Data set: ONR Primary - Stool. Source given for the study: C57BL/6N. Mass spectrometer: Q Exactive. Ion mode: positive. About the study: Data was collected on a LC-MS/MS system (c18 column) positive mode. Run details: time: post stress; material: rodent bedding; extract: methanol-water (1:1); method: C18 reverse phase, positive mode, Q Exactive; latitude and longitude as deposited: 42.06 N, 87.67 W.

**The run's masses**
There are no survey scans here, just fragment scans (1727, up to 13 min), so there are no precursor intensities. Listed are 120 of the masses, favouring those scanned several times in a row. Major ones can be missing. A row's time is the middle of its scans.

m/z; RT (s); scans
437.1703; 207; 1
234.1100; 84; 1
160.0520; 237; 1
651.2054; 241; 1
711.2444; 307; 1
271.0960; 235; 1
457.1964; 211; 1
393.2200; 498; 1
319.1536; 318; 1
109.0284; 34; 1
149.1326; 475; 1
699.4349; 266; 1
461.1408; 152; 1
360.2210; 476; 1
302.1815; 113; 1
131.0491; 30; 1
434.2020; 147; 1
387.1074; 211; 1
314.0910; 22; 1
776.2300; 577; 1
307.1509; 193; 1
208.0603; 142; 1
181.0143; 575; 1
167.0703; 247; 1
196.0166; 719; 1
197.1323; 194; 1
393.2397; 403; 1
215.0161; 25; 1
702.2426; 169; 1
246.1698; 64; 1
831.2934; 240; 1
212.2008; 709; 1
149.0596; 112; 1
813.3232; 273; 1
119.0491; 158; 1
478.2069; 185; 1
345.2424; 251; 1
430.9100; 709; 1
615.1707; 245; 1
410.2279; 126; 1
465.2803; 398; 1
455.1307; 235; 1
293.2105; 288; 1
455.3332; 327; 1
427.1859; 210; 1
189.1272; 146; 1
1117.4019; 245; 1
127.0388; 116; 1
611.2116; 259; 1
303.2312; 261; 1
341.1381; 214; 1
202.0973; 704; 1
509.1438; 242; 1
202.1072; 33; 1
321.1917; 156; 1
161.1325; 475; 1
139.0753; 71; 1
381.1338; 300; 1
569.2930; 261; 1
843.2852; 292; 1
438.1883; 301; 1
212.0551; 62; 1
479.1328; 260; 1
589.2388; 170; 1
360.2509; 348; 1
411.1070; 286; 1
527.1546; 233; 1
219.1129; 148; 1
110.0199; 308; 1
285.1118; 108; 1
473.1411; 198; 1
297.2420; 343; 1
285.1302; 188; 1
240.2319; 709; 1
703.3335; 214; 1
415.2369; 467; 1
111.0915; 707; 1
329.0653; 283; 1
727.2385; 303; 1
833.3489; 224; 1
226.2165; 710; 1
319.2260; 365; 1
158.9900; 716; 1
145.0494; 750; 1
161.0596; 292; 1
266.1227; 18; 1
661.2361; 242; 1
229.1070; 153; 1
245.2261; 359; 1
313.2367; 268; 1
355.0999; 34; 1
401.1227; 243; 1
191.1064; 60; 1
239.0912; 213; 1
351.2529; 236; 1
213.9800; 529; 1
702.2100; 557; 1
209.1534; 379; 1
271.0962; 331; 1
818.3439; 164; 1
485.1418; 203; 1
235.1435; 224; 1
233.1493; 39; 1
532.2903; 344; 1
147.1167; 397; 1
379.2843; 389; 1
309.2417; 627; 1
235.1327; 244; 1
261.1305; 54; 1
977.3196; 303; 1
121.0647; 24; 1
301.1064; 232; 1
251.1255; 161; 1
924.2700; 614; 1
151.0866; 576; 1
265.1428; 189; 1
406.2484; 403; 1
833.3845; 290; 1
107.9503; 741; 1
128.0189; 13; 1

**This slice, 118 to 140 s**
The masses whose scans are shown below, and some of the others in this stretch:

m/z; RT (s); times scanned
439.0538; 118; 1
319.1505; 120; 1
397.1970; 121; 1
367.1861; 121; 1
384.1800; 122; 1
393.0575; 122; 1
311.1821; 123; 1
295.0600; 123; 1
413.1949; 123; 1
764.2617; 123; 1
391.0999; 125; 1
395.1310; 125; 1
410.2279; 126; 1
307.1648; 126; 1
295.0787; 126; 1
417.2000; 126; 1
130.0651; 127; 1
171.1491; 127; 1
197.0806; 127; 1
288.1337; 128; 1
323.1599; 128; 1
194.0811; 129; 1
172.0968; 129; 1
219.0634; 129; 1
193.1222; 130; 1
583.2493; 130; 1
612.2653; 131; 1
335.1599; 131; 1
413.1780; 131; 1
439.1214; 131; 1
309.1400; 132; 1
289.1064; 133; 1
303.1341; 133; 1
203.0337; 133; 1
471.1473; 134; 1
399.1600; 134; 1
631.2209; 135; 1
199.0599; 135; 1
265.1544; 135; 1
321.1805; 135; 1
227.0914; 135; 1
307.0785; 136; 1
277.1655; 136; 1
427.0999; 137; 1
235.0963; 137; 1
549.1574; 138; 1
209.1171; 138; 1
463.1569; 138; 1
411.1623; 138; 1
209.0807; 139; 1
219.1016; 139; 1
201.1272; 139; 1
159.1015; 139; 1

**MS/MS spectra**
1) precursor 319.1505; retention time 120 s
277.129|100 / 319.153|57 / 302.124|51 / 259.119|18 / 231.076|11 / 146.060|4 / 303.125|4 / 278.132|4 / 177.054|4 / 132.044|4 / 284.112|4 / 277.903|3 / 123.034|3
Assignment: Best ion formula, uncertain: C14H19N6O3+.
Fragment ions:
146.060: C9H8NO+ loss of C5H11N5O2
231.076: C12H11N2O3+ loss of C2H8N4
259.119: C13H15N4O2+ loss of CH4N2O
277.129: C13H17N4O3+ loss of CH2N2
302.124: C14H16N5O3+ loss of NH3
319.153: precursor

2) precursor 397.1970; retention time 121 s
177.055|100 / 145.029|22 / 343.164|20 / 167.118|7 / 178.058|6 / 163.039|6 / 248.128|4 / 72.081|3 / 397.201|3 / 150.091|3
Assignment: Ion C19H29N2O7+, likely [M+H]+ of C19H28N2O7; structure open.
Fragment ions:
145.029: C9H5O2+
163.039: C9H7O3+
167.118: C9H15N2O+
177.055: C10H9O3+
343.164: C19H23N2O4+ loss of 3 H2O
397.201: precursor

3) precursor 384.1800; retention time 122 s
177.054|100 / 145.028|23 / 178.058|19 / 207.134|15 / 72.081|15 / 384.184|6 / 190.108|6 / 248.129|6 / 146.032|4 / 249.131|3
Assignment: Ion C22H26NO5+, likely [M+H]+ of C22H25NO5; structure open.
Fragment ions:
72.081: C4H10N+
145.028: C9H5O2+
177.054: C10H9O3+
190.108: C8H16NO4+ loss of C14H10O
248.129: C14H18NO3+ loss of C8H8O2
384.184: precursor

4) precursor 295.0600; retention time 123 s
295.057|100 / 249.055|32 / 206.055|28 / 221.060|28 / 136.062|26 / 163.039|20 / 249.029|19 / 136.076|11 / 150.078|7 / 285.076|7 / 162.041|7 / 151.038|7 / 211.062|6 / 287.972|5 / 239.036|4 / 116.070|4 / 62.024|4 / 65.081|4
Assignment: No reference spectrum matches. No formula scored well. Mass differences fit CH2O2 to 249.055, C2H2O3 to 221.060. Small ions: 162.041 C6H4N5O+, 150.078 C6H8N5+, 136.076 C8H10NO+, 136.062 C5H6N5+, 116.070 C5H10NO2+.

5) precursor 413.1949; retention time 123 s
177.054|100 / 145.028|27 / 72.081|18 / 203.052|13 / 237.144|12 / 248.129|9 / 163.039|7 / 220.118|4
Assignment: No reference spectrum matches. Candidate ion formulas, none certain: C16H33N2O8S+ 0.12. Small ions: 72.081 C4H10N+.

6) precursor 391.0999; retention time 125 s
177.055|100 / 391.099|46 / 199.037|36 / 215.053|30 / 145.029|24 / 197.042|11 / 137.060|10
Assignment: [M+Na]+ of C17H20O9; best candidate, uncertain: 3-O-Feruloylquinic acid, COc1cc(C=CC(=O)OC2CC(O)(C(=O)O)CC(O)C2O)ccc1O. Class: Organooxygen compounds.
Candidates for C17H20O9 [M+Na]+, with the chance of each:
0.70 3-O-Feruloylquinic acid, COc1cc(C=CC(=O)OC2CC(O)(C(=O)O)CC(O)C2O)ccc1O
0.09 4-Feruloylquinic acid, COc1cc(C=CC(=O)OC2C(O)CC(O)(C(=O)O)CC2O)ccc1O
0.21 none of these
Fragment ions:
137.060: C8H9O2+
145.029: C9H5O2+
177.055: C10H9O3+
197.042: C7H10NaO5+ loss of C10H10O4
199.037: C10H8NaO3+ loss of C7H12O6
215.053: C7H12NaO6+ loss of C10H8O3
391.099: precursor

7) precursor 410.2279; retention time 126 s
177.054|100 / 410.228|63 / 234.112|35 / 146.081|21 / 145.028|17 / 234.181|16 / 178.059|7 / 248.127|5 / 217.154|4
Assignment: Ion C20H32N3O6+, likely [M+H]+ of C20H31N3O6; structure open.
Candidates for C20H31N3O6 [M+H]+, with the chance of each:
0.13 COc1cc(C=CC(=O)NCCCCNCCCNC(=O)C(O)CO)ccc1O (in silico)
0.04 COc1cc(C=CC(=O)NCCCCNCC(O)CNC(=O)C(C)O)ccc1O (in silico)
0.83 none of these
Fragment ions:
145.028: C9H5O2+
146.081: C6H12NO3+
177.054: C10H9O3+
217.154: C10H21N2O3+ loss of C10H11NO3
234.112: C13H16NO3+ loss of C7H16N2O3
234.181: C10H24N3O3+ loss of C10H8O3
248.127: C14H18NO3+ loss of C6H14N2O3
410.228: precursor

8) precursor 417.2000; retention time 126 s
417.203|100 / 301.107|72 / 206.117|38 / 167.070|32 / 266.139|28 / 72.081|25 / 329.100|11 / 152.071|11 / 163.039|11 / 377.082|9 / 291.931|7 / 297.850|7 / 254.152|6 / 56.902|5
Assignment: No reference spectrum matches. No formula scored well. Small ions: 167.070 C9H11O3+, 152.071 C8H10NO2+, 72.081 C4H10N+.

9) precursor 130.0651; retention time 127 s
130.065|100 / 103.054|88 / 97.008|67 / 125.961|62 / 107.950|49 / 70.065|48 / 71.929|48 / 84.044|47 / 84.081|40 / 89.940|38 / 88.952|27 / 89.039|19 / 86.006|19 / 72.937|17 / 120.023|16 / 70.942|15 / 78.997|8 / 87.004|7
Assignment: Ion formula C9H8N+; adduct and structure open. Much of the strong signal is not assigned to this ion.

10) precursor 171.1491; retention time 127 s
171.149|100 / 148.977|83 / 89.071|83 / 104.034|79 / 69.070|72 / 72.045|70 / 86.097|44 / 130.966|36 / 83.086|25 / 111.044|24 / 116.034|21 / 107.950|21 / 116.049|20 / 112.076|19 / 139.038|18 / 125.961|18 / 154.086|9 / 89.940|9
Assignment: Best ion formula, uncertain: C9H19N2O+.

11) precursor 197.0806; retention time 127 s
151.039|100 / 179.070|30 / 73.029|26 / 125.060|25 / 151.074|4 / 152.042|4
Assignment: [M+H]+ of C10H12O4; best candidate, uncertain: beta-Hydroxypropiovanillone, COc1cc(C(=O)CCO)ccc1O. Class: Organooxygen compounds.
Candidates for C10H12O4 [M+H]+, with the chance of each:
0.57 beta-Hydroxypropiovanillone, COc1cc(C(=O)CCO)ccc1O
0.03 3-hydroxy-1-(3-hydroxy-4-methoxyphenyl)propan-1-one, COc1ccc(C(=O)CCO)cc1O
0.40 none of these
Fragment ions:
73.029: C3H5O2+ loss of C7H8O2
125.060: C7H9O2+ loss of C3H4O2
151.039: C8H7O3+ loss of C2H6O
179.070: C10H11O3+ loss of H2O

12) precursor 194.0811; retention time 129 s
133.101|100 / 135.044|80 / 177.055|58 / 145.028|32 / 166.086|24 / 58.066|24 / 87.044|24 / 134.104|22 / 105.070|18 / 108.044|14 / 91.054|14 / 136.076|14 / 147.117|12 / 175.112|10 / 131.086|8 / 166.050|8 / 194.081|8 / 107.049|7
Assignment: Ion formula C10H12NO3+; adduct and structure open.
Fragment ions:
58.066: C3H8N+ loss of C7H4O3
87.044: C4H7O2+ loss of C6H5NO
91.054: C7H7+ loss of C3H5NO3
105.070: C8H9+ loss of C2H3NO3
107.049: C7H7O+ loss of C3H5NO2
108.044: C6H6NO+ loss of C4H6O2
135.044: C8H7O2+ loss of C2H5NO
136.076: C8H10NO+ loss of C2H2O2
145.028: C9H5O2+
166.050: C8H8NO3+ loss of C2H4
166.086: C9H12NO2+ loss of CO
177.055: C10H9O3+ loss of NH3
194.081: precursor

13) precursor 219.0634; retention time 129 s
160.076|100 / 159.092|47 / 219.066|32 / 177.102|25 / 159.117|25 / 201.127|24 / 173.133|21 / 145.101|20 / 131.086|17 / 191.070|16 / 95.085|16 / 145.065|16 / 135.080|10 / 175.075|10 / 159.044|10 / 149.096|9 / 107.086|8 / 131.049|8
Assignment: Appears at about the same time as scan 11, and the two masses fit one molecule, C10H12O4, as [M+H]+ there and [M+Na]+ here. From this scan alone: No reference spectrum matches. No formula scored well. Mass differences fit CO to 191.070. Small ions: 135.080 C9H11O+, 107.086 C8H11+, 95.085 C7H11+.

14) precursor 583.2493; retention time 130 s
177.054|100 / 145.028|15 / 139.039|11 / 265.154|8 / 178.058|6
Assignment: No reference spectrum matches. Candidate ion formulas, none certain: C27H39N2O12+ 0.47. Small ions: 139.039 C7H7O3+.

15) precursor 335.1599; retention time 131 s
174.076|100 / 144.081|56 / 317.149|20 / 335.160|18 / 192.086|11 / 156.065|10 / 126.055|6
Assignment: Best ion formula, uncertain: C17H23N2O5+. This scan alone may not settle the call.
Fragment ions:
126.055: C6H8NO2+
144.081: C10H10N+ loss of C7H13NO5
156.065: C7H10NO3+ loss of C10H13NO2
174.076: C7H12NO4+ loss of C10H11NO
192.086: C7H14NO5+ loss of C10H9N
317.149: C17H21N2O4+ loss of H2O
335.160: precursor

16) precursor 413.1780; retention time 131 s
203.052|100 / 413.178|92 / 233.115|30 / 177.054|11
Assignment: Ion formula C18H30NaO9+; adduct and structure open.
Fragment ions:
177.054: C10H9O3+
203.052: C6H12NaO6+
233.115: C12H18NaO3+ loss of C6H12O6
413.178: precursor

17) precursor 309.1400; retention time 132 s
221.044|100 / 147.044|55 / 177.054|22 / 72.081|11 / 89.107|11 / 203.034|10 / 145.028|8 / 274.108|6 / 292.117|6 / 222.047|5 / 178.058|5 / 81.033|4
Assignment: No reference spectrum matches. No formula scored well. Small ions: 89.107 C4H13N2+, 72.081 C4H10N+.

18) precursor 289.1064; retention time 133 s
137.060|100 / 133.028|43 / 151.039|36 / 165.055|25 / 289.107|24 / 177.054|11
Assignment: Ion C16H17O5+, likely [M+H]+ of C16H16O5; structure open. Class: Stilbenes.
Candidates for C16H16O5 [M+H]+, with the chance of each:
0.23 1,2-bis(4-hydroxy-3-methoxyphenyl)ethanone, COc1cc(CC(=O)c2ccc(O)c(OC)c2)ccc1O
0.03 COc1ccc(C(=O)Cc2ccc(O)c(OC)c2)c(O)c1
0.74 none of these
Fragment ions:
133.028: C8H5O2+ loss of C8H12O3
137.060: C8H9O2+ loss of C8H8O3
151.039: C8H7O3+ loss of C8H10O2
165.055: C9H9O3+ loss of C7H8O2
177.054: C10H9O3+ loss of C6H8O2
289.107: precursor

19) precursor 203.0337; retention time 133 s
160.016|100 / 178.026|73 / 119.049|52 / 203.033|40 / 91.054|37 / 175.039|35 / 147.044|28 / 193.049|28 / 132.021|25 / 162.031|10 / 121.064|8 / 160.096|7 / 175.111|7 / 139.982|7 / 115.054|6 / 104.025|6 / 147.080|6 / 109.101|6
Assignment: Ion formula C11H7O4+; adduct and structure open.
Fragment ions:
115.054: C9H7+ loss of C2O4
119.049: C8H7O+ loss of C3O3
147.044: C9H7O2+ loss of C2O2
162.031: C9H6O3+•
175.039: C10H7O3+ loss of CO
178.026: C9H6O4+•
203.033: precursor

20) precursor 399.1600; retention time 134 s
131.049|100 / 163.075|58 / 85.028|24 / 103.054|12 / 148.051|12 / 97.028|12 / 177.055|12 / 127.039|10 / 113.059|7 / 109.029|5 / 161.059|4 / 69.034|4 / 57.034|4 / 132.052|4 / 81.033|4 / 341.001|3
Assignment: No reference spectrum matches. Candidate ion formulas, none certain: C26H23O4+ 0.09. Small ions: 127.039 C6H7O3+, 113.059 C6H9O2+, 103.054 C8H7+, 97.028 C5H5O2+, 85.028 C4H5O2+.

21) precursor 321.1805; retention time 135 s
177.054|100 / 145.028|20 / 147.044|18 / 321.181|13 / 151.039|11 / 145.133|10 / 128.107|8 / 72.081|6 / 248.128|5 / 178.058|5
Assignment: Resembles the [M+H]+ spectrum of Feruloylputrescine (COc1cc(C=CC(=O)NCCCCN)ccc1O, m/z 265.1547); the precursor differs by +C3H4O. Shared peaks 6, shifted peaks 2. So [M+H]+ of C17H24N2O4. Treat the relationship as a lead only.
Fragment ions:
72.081: C4H10N+
128.107: C7H14NO+ loss of C10H11NO3
145.028: C9H5O2+ loss of C8H20N2O2
145.133: C7H17N2O+ loss of C10H8O3
147.044: C9H7O2+ loss of C8H18N2O2
177.054: C10H9O3+ loss of C7H16N2O
248.128: C14H18NO3+ loss of C3H7NO
321.181: precursor

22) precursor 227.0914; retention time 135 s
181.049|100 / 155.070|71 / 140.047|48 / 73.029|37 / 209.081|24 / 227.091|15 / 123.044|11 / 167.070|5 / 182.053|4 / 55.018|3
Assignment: Likely COc1cc(C(=O)CCO)cc(OC)c1O (C11H14O5, [M+H]+).
Candidates for C11H14O5 [M+H]+, with the chance of each:
0.73 COc1cc(C(=O)CCO)cc(OC)c1O
0.27 none of these
Fragment ions:
73.029: C3H5O2+ loss of C8H10O3
123.044: C7H7O2+ loss of C4H8O3
140.047: C7H8O3+•
155.070: C8H11O3+ (piece *c1cc(OC)c(O)c(OC)c1)
167.070: C9H11O3+ loss of C2H4O2
181.049: C9H9O4+ loss of C2H6O
209.081: C11H13O4+ loss of H2O
227.091: precursor

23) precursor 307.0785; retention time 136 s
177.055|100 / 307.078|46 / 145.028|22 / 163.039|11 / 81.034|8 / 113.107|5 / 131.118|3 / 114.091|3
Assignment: Ion formula C13H16NaO7+; adduct and structure open. This ion alone may not settle the call.
Fragment ions:
81.034: C5H5O+
145.028: C9H5O2+
163.039: C9H7O3+ loss of C4H9NaO4
177.055: C10H9O3+ loss of C3H7NaO4
307.078: precursor

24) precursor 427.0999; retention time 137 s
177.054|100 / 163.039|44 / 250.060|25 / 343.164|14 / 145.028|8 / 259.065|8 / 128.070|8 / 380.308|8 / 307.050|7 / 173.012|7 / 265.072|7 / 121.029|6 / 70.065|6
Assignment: Best ion formula, uncertain: C20H20NaO9+.
Fragment ions:
121.029: C7H5O2+
145.028: C9H5O2+
163.039: C9H7O3+
177.054: C10H9O3+
250.060: C14H11NaO3+•

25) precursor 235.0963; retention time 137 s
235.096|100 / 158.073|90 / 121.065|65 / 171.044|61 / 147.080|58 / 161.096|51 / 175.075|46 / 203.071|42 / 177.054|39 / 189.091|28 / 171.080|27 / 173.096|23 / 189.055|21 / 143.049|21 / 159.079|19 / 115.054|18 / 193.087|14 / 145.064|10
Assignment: The ion is best explained as C13H15O4+.
Fragment ions:
115.054: C9H7+ loss of C4H8O4
121.065: C8H9O+ loss of C5H6O3
143.049: C10H7O+ loss of C3H8O3
145.064: C10H9O+ loss of C3H6O3
147.080: C10H11O+ loss of C3H4O3
158.073: C11H10O+•
161.096: C11H13O+ loss of C2H2O3
171.044: C11H7O2+
171.080: C12H11O+ loss of CH2O2 + H2O
173.096: C12H13O+ loss of CH2O3
175.075: C11H11O2+ loss of C2H4O2
177.054: C10H9O3+ loss of C3H6O
189.055: C11H9O3+ loss of C2H6O
189.091: C12H13O2+ loss of CH2O2
193.087: C11H13O3+ loss of C2H2O
203.071: C12H11O3+ loss of CH4O
235.096: precursor

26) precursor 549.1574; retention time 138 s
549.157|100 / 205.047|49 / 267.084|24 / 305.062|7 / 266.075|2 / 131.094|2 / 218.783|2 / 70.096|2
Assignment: Ion C24H30NaO13+, likely [M+Na]+ of C24H30O13; structure open.
Candidates for C24H30O13 [M+Na]+, with the chance of each:
0.18 COc1cc(C(O)C(O)CO)cc(OC)c1OC1OC(COC(=O)c2ccc(O)cc2)C(O)C(O)C1O (in silico)
0.82 none of these
Fragment ions:
205.047: C9H10NaO4+
267.084: C11H16NaO6+
305.062: C13H14NaO7+
549.157: precursor

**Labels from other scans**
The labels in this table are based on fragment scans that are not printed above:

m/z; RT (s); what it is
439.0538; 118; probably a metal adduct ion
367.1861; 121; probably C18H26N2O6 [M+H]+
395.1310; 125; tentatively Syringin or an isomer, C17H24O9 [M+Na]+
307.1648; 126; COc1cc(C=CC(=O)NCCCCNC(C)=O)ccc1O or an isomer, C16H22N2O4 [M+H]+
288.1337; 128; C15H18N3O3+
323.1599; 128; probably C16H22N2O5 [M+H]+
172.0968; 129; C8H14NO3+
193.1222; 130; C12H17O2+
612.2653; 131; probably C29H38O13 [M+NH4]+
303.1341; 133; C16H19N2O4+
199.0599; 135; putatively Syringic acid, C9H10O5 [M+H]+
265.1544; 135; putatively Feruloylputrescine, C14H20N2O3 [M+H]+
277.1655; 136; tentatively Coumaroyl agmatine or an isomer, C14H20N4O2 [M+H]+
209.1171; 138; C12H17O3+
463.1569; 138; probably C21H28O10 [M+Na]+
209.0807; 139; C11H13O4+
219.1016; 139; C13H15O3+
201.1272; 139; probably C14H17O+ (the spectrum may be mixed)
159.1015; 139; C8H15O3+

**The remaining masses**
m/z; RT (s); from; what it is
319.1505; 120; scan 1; tentatively C14H19N6O3+
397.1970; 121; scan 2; probably C19H28N2O7 [M+H]+
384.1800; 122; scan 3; probably C22H25NO5 [M+H]+
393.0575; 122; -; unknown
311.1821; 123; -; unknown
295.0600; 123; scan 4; unknown
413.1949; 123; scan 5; unknown
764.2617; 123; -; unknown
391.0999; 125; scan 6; tentatively 3-O-Feruloylquinic acid, C17H20O9 [M+Na]+
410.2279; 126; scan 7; probably C20H31N3O6 [M+H]+
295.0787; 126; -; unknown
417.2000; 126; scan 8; unknown
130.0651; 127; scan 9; probably C9H8N+ (the spectrum may be mixed)
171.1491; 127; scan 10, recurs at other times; tentatively C9H19N2O+ (perhaps background, or a peak's tail)
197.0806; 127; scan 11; tentatively beta-Hydroxypropiovanillone, C10H12O4 [M+H]+
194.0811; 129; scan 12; C10H12NO3+
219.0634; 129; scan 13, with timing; probably [M+Na]+ of the molecule that gives 197.0806 (tentatively beta-Hydroxypropiovanillone)
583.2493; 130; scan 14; unknown
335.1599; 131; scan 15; tentatively C17H23N2O5+
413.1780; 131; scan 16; C18H30NaO9+
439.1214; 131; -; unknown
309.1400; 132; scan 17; unknown
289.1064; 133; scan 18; probably C16H16O5 [M+H]+
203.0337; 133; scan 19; C11H7O4+
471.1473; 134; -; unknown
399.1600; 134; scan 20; unknown
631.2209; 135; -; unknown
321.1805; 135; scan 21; probably C17H24N2O4 [M+H]+
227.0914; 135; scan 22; likely COc1cc(C(=O)CCO)cc(OC)c1O, C11H14O5 [M+H]+
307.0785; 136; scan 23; probably C13H16NaO7+
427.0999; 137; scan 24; tentatively C20H20NaO9+
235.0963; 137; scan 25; C13H15O4+
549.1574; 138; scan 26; probably C24H30O13 [M+Na]+
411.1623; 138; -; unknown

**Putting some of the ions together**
- At 127 s, 2 masses probably come from one molecule, tentatively beta-Hydroxypropiovanillone (C10H12O4): 197.0806 [M+H]+ and 219.0634 [M+Na]+.